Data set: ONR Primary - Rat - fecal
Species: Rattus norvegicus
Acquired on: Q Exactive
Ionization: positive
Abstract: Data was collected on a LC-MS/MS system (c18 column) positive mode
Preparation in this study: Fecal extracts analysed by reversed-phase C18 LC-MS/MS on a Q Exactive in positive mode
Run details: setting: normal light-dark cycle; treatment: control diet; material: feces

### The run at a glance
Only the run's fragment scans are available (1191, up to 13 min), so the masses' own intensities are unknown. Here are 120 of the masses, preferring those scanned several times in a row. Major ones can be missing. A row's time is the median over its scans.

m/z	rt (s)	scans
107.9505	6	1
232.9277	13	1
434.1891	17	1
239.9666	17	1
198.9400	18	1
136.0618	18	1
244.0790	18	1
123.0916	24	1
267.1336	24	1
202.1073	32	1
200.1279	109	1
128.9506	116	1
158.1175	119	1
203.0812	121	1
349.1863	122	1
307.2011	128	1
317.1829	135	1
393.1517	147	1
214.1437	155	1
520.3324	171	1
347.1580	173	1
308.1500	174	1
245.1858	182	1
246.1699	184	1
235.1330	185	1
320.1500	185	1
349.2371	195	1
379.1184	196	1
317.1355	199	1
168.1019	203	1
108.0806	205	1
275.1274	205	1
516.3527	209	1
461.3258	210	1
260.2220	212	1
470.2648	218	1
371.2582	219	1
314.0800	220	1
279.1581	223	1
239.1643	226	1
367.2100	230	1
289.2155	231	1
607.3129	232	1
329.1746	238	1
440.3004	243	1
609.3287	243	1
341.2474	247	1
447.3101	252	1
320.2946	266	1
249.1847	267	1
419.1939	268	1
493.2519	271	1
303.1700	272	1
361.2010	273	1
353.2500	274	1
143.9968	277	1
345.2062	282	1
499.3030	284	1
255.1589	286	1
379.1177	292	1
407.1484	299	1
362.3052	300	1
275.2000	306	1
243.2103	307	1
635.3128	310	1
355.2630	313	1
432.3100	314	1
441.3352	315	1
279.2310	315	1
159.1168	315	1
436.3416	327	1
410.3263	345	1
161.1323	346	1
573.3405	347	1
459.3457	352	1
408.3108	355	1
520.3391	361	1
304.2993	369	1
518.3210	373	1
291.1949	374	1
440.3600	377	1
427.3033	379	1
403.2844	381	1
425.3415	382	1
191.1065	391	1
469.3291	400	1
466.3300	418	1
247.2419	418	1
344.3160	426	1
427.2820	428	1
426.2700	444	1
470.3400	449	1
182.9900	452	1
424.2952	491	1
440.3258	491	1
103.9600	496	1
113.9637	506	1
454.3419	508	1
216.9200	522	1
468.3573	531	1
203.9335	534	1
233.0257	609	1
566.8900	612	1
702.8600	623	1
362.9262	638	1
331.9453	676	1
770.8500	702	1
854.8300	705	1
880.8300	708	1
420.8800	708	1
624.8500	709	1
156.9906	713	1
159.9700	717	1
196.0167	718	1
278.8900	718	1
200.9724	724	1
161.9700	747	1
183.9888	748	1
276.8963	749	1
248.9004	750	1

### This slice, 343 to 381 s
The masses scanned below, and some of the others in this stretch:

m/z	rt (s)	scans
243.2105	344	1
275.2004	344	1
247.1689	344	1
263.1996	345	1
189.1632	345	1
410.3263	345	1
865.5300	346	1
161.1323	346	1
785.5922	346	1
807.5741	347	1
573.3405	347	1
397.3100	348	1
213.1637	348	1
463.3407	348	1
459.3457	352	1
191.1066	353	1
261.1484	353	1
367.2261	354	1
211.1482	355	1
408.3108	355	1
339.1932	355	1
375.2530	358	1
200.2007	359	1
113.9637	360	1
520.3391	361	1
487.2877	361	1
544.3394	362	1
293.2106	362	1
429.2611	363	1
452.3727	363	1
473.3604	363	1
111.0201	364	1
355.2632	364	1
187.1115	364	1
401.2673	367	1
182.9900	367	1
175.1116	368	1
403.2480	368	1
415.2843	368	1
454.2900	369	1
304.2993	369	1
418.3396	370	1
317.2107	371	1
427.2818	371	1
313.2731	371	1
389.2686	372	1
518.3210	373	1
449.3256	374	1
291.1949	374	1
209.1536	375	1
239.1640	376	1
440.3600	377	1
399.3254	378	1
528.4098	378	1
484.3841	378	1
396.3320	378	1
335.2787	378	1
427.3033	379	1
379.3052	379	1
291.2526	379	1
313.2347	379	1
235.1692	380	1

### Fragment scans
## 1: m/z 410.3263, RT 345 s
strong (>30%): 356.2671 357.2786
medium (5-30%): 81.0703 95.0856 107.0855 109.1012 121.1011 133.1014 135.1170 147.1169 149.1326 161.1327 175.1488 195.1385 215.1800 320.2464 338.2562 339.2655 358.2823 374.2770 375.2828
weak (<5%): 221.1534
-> [M+NH4]+ of C24H40O4; probably Deoxycholic acid, CC(CCC(=O)O)C1CCC2C3CCC4CC(O)CCC4(C)C3CC(O)C12C or a near isomer. Likely class: Steroids and steroid derivatives.
Fragment ions: 81.0703 = C6H9+; 95.0856 = C7H11+; 107.0855 = C8H11+; 109.1012 = C8H13+; 121.1011 = C9H13+; 133.1014 = C10H13+; 135.1170 = C10H15+; 147.1169 = C11H15+; 149.1326 = C11H17+; 161.1327 = C12H17+; 175.1488 = C13H19+; 195.1385 = C12H19O2+; 215.1800 = C16H23+; 221.1534 = C14H21O2+; 357.2786 = C24H37O2+ (loss of 2 H2O + NH3)
Candidates for C24H40O4 [M+NH4]+, with the chance of each: Deoxycholic acid, CC(CCC(=O)O)C1CCC2C3CCC4CC(O)CCC4(C)C3CC(O)C12C: 0.34; Hyodeoxycholic acid, CC(CCC(=O)O)C1CCC2C3CC(O)C4CC(O)CCC4(C)C3CCC12C: 0.08; ChenoDeoxyCholic acid, CC(CCC(=O)O)C1CCC2C3C(O)CC4CC(O)CCC4(C)C3CCC12C: 0.08; CC(CCC(=O)O)C1CCC2C3CCC4CC(O)CCC4(C)C3C(O)CC12C: 0.04; 11beta,12beta-Dihydroxy-5beta-cholan-24-oic Acid, CC(CCC(=O)O)C1CCC2C3CCC4CCCCC4(C)C3C(O)C(O)C12C: 0.04; other: 0.42

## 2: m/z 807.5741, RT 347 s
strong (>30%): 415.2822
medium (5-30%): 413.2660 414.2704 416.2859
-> Elutes with scan 1, and together they fit one molecule, C24H40O4, as [M+NH4]+ there and [2M+Na]+ here. That would make the ion C48H80NaO8+.
Fragment ions: 413.2660 = C24H38NaO4+; 415.2822 = C24H40NaO4+

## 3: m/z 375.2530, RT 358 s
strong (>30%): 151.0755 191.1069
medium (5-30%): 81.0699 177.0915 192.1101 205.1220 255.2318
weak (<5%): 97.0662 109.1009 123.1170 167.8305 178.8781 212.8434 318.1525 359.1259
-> Tentative composition C23H35O4+.
Fragment ions: 81.0699 = C6H9+; 109.1009 = C8H13+; 123.1170 = C9H15+; 151.0755 = C9H11O2+; 177.0915 = C11H13O2+; 191.1069 = C12H15O2+; 205.1220 = C13H17O2+; 255.2318 = C16H31O2+
Candidates for C23H34O4 [M+H]+, with the chance of each: CC(=CCCC1(C)CCc2cc(O)c(C)c(C)c2O1)CCCC(C)C(=O)O: 0.15; other: 0.85

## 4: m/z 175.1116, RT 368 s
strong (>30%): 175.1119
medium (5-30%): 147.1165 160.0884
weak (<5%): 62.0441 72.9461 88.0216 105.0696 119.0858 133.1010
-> Composition C12H15O+; not identified further.
Fragment ions: 105.0696 = C8H9+ (loss of C4H6O); 119.0858 = C9H11+ (loss of C3H4O); 133.1010 = C10H13+ (loss of C2H2O); 147.1165 = C11H15+ (loss of CO); 160.0884 = C11H12O+•; 175.1119 = C12H15O+ precursor

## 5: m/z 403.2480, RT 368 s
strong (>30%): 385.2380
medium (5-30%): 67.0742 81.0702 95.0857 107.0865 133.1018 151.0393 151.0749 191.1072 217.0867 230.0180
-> Composition C24H35O5+; not identified further.
Fragment ions: 81.0702 = C6H9+; 95.0857 = C7H11+; 107.0865 = C8H11+; 133.1018 = C10H13+; 151.0393 = C8H7O3+; 151.0749 = C9H11O2+; 191.1072 = C12H15O2+; 217.0867 = C13H13O3+; 385.2380 = C24H33O4+ (loss of H2O)

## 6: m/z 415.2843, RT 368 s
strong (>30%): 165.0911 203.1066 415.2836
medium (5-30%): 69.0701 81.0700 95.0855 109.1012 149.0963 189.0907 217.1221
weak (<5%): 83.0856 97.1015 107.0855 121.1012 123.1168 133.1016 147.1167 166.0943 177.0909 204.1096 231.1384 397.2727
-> Tentative composition C26H39O4+.
Fragment ions: 69.0701 = C5H9+; 81.0700 = C6H9+; 83.0856 = C6H11+; 95.0855 = C7H11+; 97.1015 = C7H13+; 107.0855 = C8H11+; 109.1012 = C8H13+; 121.1012 = C9H13+; 123.1168 = C9H15+; 133.1016 = C10H13+; 147.1167 = C11H15+; 149.0963 = C10H13O+; 165.0911 = C10H13O2+; 177.0909 = C11H13O2+; 189.0907 = C12H13O2+; 203.1066 = C13H15O2+; 217.1221 = C14H17O2+; 231.1384 = C15H19O2+; 397.2727 = C26H37O3+ (loss of H2O); 415.2836 = C26H39O4+ precursor

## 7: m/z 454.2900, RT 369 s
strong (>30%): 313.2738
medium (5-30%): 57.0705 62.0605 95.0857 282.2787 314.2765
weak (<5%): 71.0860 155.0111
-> lysophosphatidylethanolamine; LPE 16:0; C21H44NO7P; [M+H]+.
Fragment ions: 57.0705 = C4H9+; 62.0605 = C2H8NO+; 71.0860 = C5H11+; 95.0857 = C7H11+; 155.0111 = C3H8O5P+; 282.2787 = C18H36NO+; 313.2738 = C19H37O3+

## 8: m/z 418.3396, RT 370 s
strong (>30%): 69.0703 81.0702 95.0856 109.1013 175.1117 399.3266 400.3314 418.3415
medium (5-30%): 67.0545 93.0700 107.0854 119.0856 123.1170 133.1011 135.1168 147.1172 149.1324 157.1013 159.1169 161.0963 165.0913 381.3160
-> Ion C27H45O3+, likely [M+H]+ of C27H44O3; structure open. Likely class: Steroids and steroid derivatives. What was isolated is the M+1 isotope of that ion.

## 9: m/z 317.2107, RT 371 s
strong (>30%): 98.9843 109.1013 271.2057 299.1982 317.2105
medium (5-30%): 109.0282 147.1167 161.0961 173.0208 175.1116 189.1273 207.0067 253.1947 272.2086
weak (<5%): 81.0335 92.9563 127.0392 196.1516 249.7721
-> Ion C20H29O3+, likely [M+H]+ of C20H28O3; structure open.
Fragment ions: 81.0335 = C5H5O+; 109.0282 = C6H5O2+; 109.1013 = C8H13+; 127.0392 = C6H7O3+; 147.1167 = C11H15+; 161.0961 = C11H13O+; 175.1116 = C12H15O+; 189.1273 = C13H17O+; 253.1947 = C19H25+ (loss of CH2O2 + H2O); 271.2057 = C19H27O+ (loss of CH2O2); 317.2105 = C20H29O3+ precursor
Candidates for C20H28O3 [M+H]+, with the chance of each: CC(C)C1=CCC2C(=CCC3C(C)(C(=O)O)CCCC23C)C1=O: 0.09; C=CC1(C)CC2CCC3C(C)(C(=O)O)CCCC3(C)C2=CC1=O: 0.08; 7-oxo-13-epi-pimara-8,15-dien-18-oic acid, C=CC1(C)CCC2=C(C1)C(=O)CC1C(C)(C(=O)O)CCCC21C: 0.08; Gibberellin A12 aldehyde, C=C1CC23CC1CCC2C1(C)CCCC(C)(C(=O)O)C1C3C=O: 0.04; CC(C)C1=CC2=CCC3C(C)(C(=O)O)CCCC3(C)C2CC1=O: 0.04; other: 0.67

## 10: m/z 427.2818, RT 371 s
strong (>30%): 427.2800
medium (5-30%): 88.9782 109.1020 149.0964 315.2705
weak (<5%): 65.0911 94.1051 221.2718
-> Small ions: 149.0964 C10H13O+, 109.1020 C8H13+. No confident formula. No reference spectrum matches.

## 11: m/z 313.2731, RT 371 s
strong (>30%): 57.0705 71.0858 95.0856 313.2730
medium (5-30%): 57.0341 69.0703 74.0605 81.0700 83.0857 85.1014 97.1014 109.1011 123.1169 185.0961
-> Composition C19H37O3+; not identified further. Likely class: Glycerolipids. May be an in-source fragment.
Fragment ions: 57.0341 = C3H5O+; 57.0705 = C4H9+; 69.0703 = C5H9+; 71.0858 = C5H11+; 81.0700 = C6H9+; 83.0857 = C6H11+; 85.1014 = C6H13+; 95.0856 = C7H11+; 97.1014 = C7H13+; 109.1011 = C8H13+; 123.1169 = C9H15+; 313.2730 = C19H37O3+ precursor

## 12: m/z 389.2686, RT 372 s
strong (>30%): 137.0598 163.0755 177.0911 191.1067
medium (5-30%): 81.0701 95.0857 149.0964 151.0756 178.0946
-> Composition C24H37O4+; not identified further.
Fragment ions: 81.0701 = C6H9+; 95.0857 = C7H11+; 137.0598 = C8H9O2+; 149.0964 = C10H13O+; 151.0756 = C9H11O2+; 163.0755 = C10H11O2+; 177.0911 = C11H13O2+; 191.1067 = C12H15O2+

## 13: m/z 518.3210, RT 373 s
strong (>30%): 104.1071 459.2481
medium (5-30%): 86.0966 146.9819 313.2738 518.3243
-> Lipid LPC 16:0 (C24H50NO7P, [M+Na]+), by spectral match. Belongs to lysophosphatidylcholine.
Fragment ions: 86.0966 = C5H12N+; 104.1071 = C5H14NO+; 146.9819 = C2H5NaO4P+; 313.2738 = C19H37O3+; 459.2481 = C21H41NaO7P+ (loss of C3H9N); 518.3243 = C24H50NNaO7P+ precursor

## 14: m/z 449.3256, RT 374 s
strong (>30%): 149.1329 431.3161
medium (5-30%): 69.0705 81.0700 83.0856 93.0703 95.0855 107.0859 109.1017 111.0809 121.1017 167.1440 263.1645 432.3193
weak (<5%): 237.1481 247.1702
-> Composition C27H45O5+; not identified further.
Fragment ions: 69.0705 = C5H9+; 81.0700 = C6H9+; 83.0856 = C6H11+; 93.0703 = C7H9+; 95.0855 = C7H11+; 107.0859 = C8H11+; 109.1017 = C8H13+; 111.0809 = C7H11O+; 121.1017 = C9H13+; 149.1329 = C11H17+; 167.1440 = C11H19O+; 237.1481 = C14H21O3+; 247.1702 = C16H23O2+; 263.1645 = C16H23O3+; 431.3161 = C27H43O4+ (loss of H2O)

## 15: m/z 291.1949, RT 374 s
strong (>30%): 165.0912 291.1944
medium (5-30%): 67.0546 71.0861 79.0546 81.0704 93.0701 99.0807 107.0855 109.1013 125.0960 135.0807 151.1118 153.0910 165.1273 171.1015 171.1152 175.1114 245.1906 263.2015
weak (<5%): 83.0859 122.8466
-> Composition C18H27O3+; not identified further.
Fragment ions: 67.0546 = C5H7+; 71.0861 = C5H11+; 79.0546 = C6H7+; 81.0704 = C6H9+; 83.0859 = C6H11+; 93.0701 = C7H9+; 99.0807 = C6H11O+; 107.0855 = C8H11+; 109.1013 = C8H13+; 125.0960 = C8H13O+; 135.0807 = C9H11O+; 151.1118 = C10H15O+; 153.0910 = C9H13O2+; 165.0912 = C10H13O2+; 165.1273 = C11H17O+; 171.1015 = C9H15O3+; 175.1114 = C12H15O+; 245.1906 = C17H25O+ (loss of CH2O2); 263.2015 = C17H27O2+ (loss of CO); 291.1944 = C18H27O3+ precursor

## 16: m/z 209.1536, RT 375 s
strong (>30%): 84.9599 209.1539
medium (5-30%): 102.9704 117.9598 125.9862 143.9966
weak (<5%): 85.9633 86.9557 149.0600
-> Composition C13H21O2+; not identified further. This scan alone may not settle the call. Some main peaks are unassigned, so the spectrum may be mixed.

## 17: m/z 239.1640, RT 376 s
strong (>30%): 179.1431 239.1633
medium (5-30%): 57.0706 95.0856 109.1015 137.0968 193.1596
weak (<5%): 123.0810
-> Composition C14H23O3+; not identified further.
Fragment ions: 57.0706 = C4H9+; 95.0856 = C7H11+; 109.1015 = C8H13+; 123.0810 = C8H11O+; 137.0968 = C9H13O+; 179.1431 = C12H19O+ (loss of C2H4O2); 193.1596 = C13H21O+ (loss of CH2O2); 239.1633 = C14H23O3+ precursor

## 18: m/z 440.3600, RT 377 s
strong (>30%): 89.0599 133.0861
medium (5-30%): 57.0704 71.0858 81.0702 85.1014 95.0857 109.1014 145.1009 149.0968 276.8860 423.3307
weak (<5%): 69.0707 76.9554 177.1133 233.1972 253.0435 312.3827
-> Tentatively CCCCCCCCCCOCCOCCOCCOCCOCCOCCO or a related isomer (C22H46O7, [M+NH4]+). Likely class: Organooxygen compounds.
Fragment ions: 57.0704 = C4H9+; 69.0707 = C5H9+; 71.0858 = C5H11+; 81.0702 = C6H9+; 85.1014 = C6H13+; 89.0599 = C4H9O2+; 95.0857 = C7H11+; 109.1014 = C8H13+; 133.0861 = C6H13O3+; 145.1009 = C11H13+; 149.0968 = C10H13O+; 423.3307 = C22H47O7+ (loss of NH3)

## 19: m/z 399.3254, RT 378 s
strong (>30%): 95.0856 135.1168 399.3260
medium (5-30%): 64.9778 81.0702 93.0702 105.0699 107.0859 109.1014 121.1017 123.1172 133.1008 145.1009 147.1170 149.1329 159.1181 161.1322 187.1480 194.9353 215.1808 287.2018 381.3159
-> Precursor ion composition C27H43O2+; no structure assigned.
Fragment ions: 81.0702 = C6H9+; 93.0702 = C7H9+; 95.0856 = C7H11+; 105.0699 = C8H9+; 107.0859 = C8H11+; 109.1014 = C8H13+; 121.1017 = C9H13+; 123.1172 = C9H15+; 133.1008 = C10H13+; 135.1168 = C10H15+; 145.1009 = C11H13+; 147.1170 = C11H15+; 149.1329 = C11H17+; 161.1322 = C12H17+; 187.1480 = C14H19+; 287.2018 = C19H27O2+; 381.3159 = C27H41O+ (loss of H2O); 399.3260 = C27H43O2+ precursor

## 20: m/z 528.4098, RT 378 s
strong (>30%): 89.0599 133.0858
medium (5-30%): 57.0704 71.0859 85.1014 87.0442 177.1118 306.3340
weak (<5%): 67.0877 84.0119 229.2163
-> [M+NH4]+ of C26H54O9; probably CCCCCCCCCCOCCOCCOCCOCCOCCOCCOCCOCCO or a near isomer. Likely class: Organooxygen compounds.
Fragment ions: 57.0704 = C4H9+; 71.0859 = C5H11+; 85.1014 = C6H13+; 87.0442 = C4H7O2+; 89.0599 = C4H9O2+; 133.0858 = C6H13O3+; 177.1118 = C8H17O4+; 229.2163 = C14H29O2+

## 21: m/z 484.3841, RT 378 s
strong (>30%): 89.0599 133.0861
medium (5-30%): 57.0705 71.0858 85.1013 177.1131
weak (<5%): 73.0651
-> Tentatively CCCCCCCCCCOCCOCCOCCOCCOCCOCCOCCO or a related isomer (C24H50O8, [M+NH4]+). Likely class: Organooxygen compounds.
Fragment ions: 57.0705 = C4H9+; 71.0858 = C5H11+; 73.0651 = C4H9O+; 85.1013 = C6H13+; 89.0599 = C4H9O2+; 133.0861 = C6H13O3+; 177.1131 = C8H17O4+

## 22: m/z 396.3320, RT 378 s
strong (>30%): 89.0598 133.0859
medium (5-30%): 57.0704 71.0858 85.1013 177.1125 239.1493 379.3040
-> Tentatively 2-[2-[2-[2-(2-decoxyethoxy)ethoxy]ethoxy]ethoxy]ethanol, CCCCCCCCCCOCCOCCOCCOCCOCCO or a related isomer (C20H42O6, [M+NH4]+). Likely class: Organooxygen compounds.
Fragment ions: 57.0704 = C4H9+; 71.0858 = C5H11+; 85.1013 = C6H13+; 89.0598 = C4H9O2+; 133.0859 = C6H13O3+; 177.1125 = C8H17O4+; 239.1493 = C10H23O6+; 379.3040 = C20H43O6+ (loss of NH3)

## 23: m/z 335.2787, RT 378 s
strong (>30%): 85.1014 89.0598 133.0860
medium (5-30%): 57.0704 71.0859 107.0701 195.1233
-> Tentatively 2-[2-[2-(2-decoxyethoxy)ethoxy]ethoxy]ethanol, CCCCCCCCCCOCCOCCOCCOCCO or a related isomer (C18H38O5, [M+H]+). Likely class: Organooxygen compounds.
Fragment ions: 57.0704 = C4H9+; 71.0859 = C5H11+; 85.1014 = C6H13+; 107.0701 = C4H11O3+; 195.1233 = C8H19O5+

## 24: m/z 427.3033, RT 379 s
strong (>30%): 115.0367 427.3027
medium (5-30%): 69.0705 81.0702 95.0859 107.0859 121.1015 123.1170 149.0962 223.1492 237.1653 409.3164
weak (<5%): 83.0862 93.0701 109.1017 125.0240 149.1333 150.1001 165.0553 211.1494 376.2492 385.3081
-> Ion C22H44NaO6+, likely [M+Na]+ of C22H44O6; structure open. This scan alone may not settle the call.
Fragment ions: 69.0705 = C5H9+; 81.0702 = C6H9+; 83.0862 = C6H11+; 93.0701 = C7H9+; 95.0859 = C7H11+; 107.0859 = C8H11+; 109.1017 = C8H13+; 115.0367 = C3H8NaO3+; 121.1015 = C9H13+; 123.1170 = C9H15+; 125.0240 = C6H5O3+; 149.0962 = C10H13O+; 149.1333 = C11H17+; 211.1494 = C16H19+; 427.3027 = C22H44NaO6+ precursor

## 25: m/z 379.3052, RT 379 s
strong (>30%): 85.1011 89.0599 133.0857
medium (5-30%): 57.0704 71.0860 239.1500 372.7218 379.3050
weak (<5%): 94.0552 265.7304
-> Comes out with scan 22, and the two masses fit one molecule, C20H42O6, as [M+NH4]+ there and [M+H]+ here. The ion is then C20H43O6+.
Fragment ions: 57.0704 = C4H9+; 71.0860 = C5H11+; 85.1011 = C6H13+; 89.0599 = C4H9O2+; 133.0857 = C6H13O3+; 239.1500 = C10H23O6+; 379.3050 = C20H43O6+ precursor

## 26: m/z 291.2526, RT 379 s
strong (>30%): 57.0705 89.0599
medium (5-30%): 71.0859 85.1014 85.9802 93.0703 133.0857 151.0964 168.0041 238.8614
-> [M+H]+ of C16H34O4; probably 2-[2-(2-decoxyethoxy)ethoxy]ethanol, CCCCCCCCCCOCCOCCOCCO or a near isomer. Likely class: Organooxygen compounds.
Fragment ions: 57.0705 = C4H9+; 71.0859 = C5H11+; 85.1014 = C6H13+; 93.0703 = C7H9+; 151.0964 = C6H15O4+

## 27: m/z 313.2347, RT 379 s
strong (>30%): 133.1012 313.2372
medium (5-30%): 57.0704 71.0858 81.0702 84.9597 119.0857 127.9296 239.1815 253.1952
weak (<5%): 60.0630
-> Comes out with scan 26, and together they fit one molecule, C16H34O4, as [M+H]+ there and [M+Na]+ here. Tentatively 2-[2-(2-decoxyethoxy)ethoxy]ethanol, CCCCCCCCCCOCCOCCOCCO or a related isomer (C16H34O4, [M+Na]+). Likely class: Organooxygen compounds. Another ion of the same compound would help confirm this.
Fragment ions: 57.0704 = C4H9+; 71.0858 = C5H11+; 81.0702 = C6H9+; 119.0857 = C9H11+; 133.1012 = C10H13+; 313.2372 = C16H34NaO4+ precursor

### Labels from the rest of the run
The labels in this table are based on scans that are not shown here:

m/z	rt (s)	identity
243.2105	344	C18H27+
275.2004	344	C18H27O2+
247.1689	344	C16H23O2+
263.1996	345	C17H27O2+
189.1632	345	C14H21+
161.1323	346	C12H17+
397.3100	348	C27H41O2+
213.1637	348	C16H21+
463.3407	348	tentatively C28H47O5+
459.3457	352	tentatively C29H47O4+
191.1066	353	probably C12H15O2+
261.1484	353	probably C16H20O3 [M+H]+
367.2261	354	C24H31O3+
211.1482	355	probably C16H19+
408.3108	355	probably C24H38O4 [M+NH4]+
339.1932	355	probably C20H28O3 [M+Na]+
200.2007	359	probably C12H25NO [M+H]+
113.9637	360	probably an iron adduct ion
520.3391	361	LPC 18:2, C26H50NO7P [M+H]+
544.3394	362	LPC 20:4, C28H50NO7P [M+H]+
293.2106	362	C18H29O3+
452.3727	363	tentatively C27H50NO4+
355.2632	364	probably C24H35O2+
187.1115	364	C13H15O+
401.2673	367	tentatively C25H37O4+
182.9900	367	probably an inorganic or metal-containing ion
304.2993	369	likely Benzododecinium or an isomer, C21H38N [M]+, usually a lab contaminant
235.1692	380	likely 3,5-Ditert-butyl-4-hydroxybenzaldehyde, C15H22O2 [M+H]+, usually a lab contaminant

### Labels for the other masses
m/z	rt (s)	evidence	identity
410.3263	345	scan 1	likely Deoxycholic acid or an isomer, C24H40O4 [M+NH4]+
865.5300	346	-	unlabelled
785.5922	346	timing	probably [2M+H]+ of the molecule that gives 410.3263 (likely Deoxycholic acid or an isomer)
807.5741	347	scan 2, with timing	probably [2M+Na]+ of the molecule that gives 410.3263 (likely Deoxycholic acid or an isomer)
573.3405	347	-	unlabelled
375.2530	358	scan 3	tentatively C23H35O4+
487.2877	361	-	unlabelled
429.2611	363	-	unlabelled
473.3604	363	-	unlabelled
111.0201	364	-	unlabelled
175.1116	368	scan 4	C12H15O+
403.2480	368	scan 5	C24H35O5+
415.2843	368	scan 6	tentatively C26H39O4+
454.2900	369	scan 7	LPE 16:0, C21H44NO7P [M+H]+
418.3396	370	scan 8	perhaps an isotope peak of C27H45O3+
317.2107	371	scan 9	probably C20H28O3 [M+H]+
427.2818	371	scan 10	unlabelled
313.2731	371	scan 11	C19H37O3+
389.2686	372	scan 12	C24H37O4+
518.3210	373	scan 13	putatively LPC 16:0, C24H50NO7P [M+Na]+
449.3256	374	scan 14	C27H45O5+
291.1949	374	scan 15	C18H27O3+
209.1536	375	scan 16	probably C13H21O2+ (the spectrum may be mixed)
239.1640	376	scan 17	C14H23O3+
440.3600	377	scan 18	tentatively CCCCCCCCCCOCCOCCOCCOCCOCCOCCO or an isomer, C22H46O7 [M+NH4]+, usually a lab contaminant
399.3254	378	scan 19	C27H43O2+
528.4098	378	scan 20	likely CCCCCCCCCCOCCOCCOCCOCCOCCOCCOCCOCCO or an isomer, C26H54O9 [M+NH4]+, usually a lab contaminant
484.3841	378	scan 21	tentatively CCCCCCCCCCOCCOCCOCCOCCOCCOCCOCCO or an isomer, C24H50O8 [M+NH4]+, usually a lab contaminant
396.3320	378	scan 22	tentatively 2-[2-[2-[2-(2-decoxyethoxy)ethoxy]ethoxy]ethoxy]ethanol or an isomer, C20H42O6 [M+NH4]+, usually a lab contaminant
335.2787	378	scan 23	tentatively 2-[2-[2-(2-decoxyethoxy)ethoxy]ethoxy]ethanol or an isomer, C18H38O5 [M+H]+, usually a lab contaminant
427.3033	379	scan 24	probably C22H44O6 [M+Na]+
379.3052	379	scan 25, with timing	probably [M+H]+ of the molecule that gives 396.3320 (C20H42O6), usually a lab contaminant
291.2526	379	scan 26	likely 2-[2-(2-decoxyethoxy)ethoxy]ethanol or an isomer, C16H34O4 [M+H]+, usually a lab contaminant
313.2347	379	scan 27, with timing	probably [M+Na]+ of the molecule that gives 291.2526 (likely 2-[2-(2-decoxyethoxy)ethoxy]ethanol or an isomer), usually a lab contaminant

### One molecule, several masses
- At 345 s, 3 masses probably come from one molecule, likely Deoxycholic acid or an isomer (C24H40O4): 410.3263 [M+NH4]+, 785.5922 [2M+H]+ and 807.5741 [2M+Na]+.
- At 378 s, 2 masses probably come from one molecule, tentatively 2-[2-[2-[2-(2-decoxyethoxy)ethoxy]ethoxy]ethoxy]ethanol or an isomer (C20H42O6), usually a lab contaminant: 396.3320 [M+NH4]+ and 379.3052 [M+H]+.
- At 379 s, 2 masses probably come from one molecule, likely 2-[2-(2-decoxyethoxy)ethoxy]ethanol or an isomer (C16H34O4), usually a lab contaminant: 291.2526 [M+H]+ and 313.2347 [M+Na]+.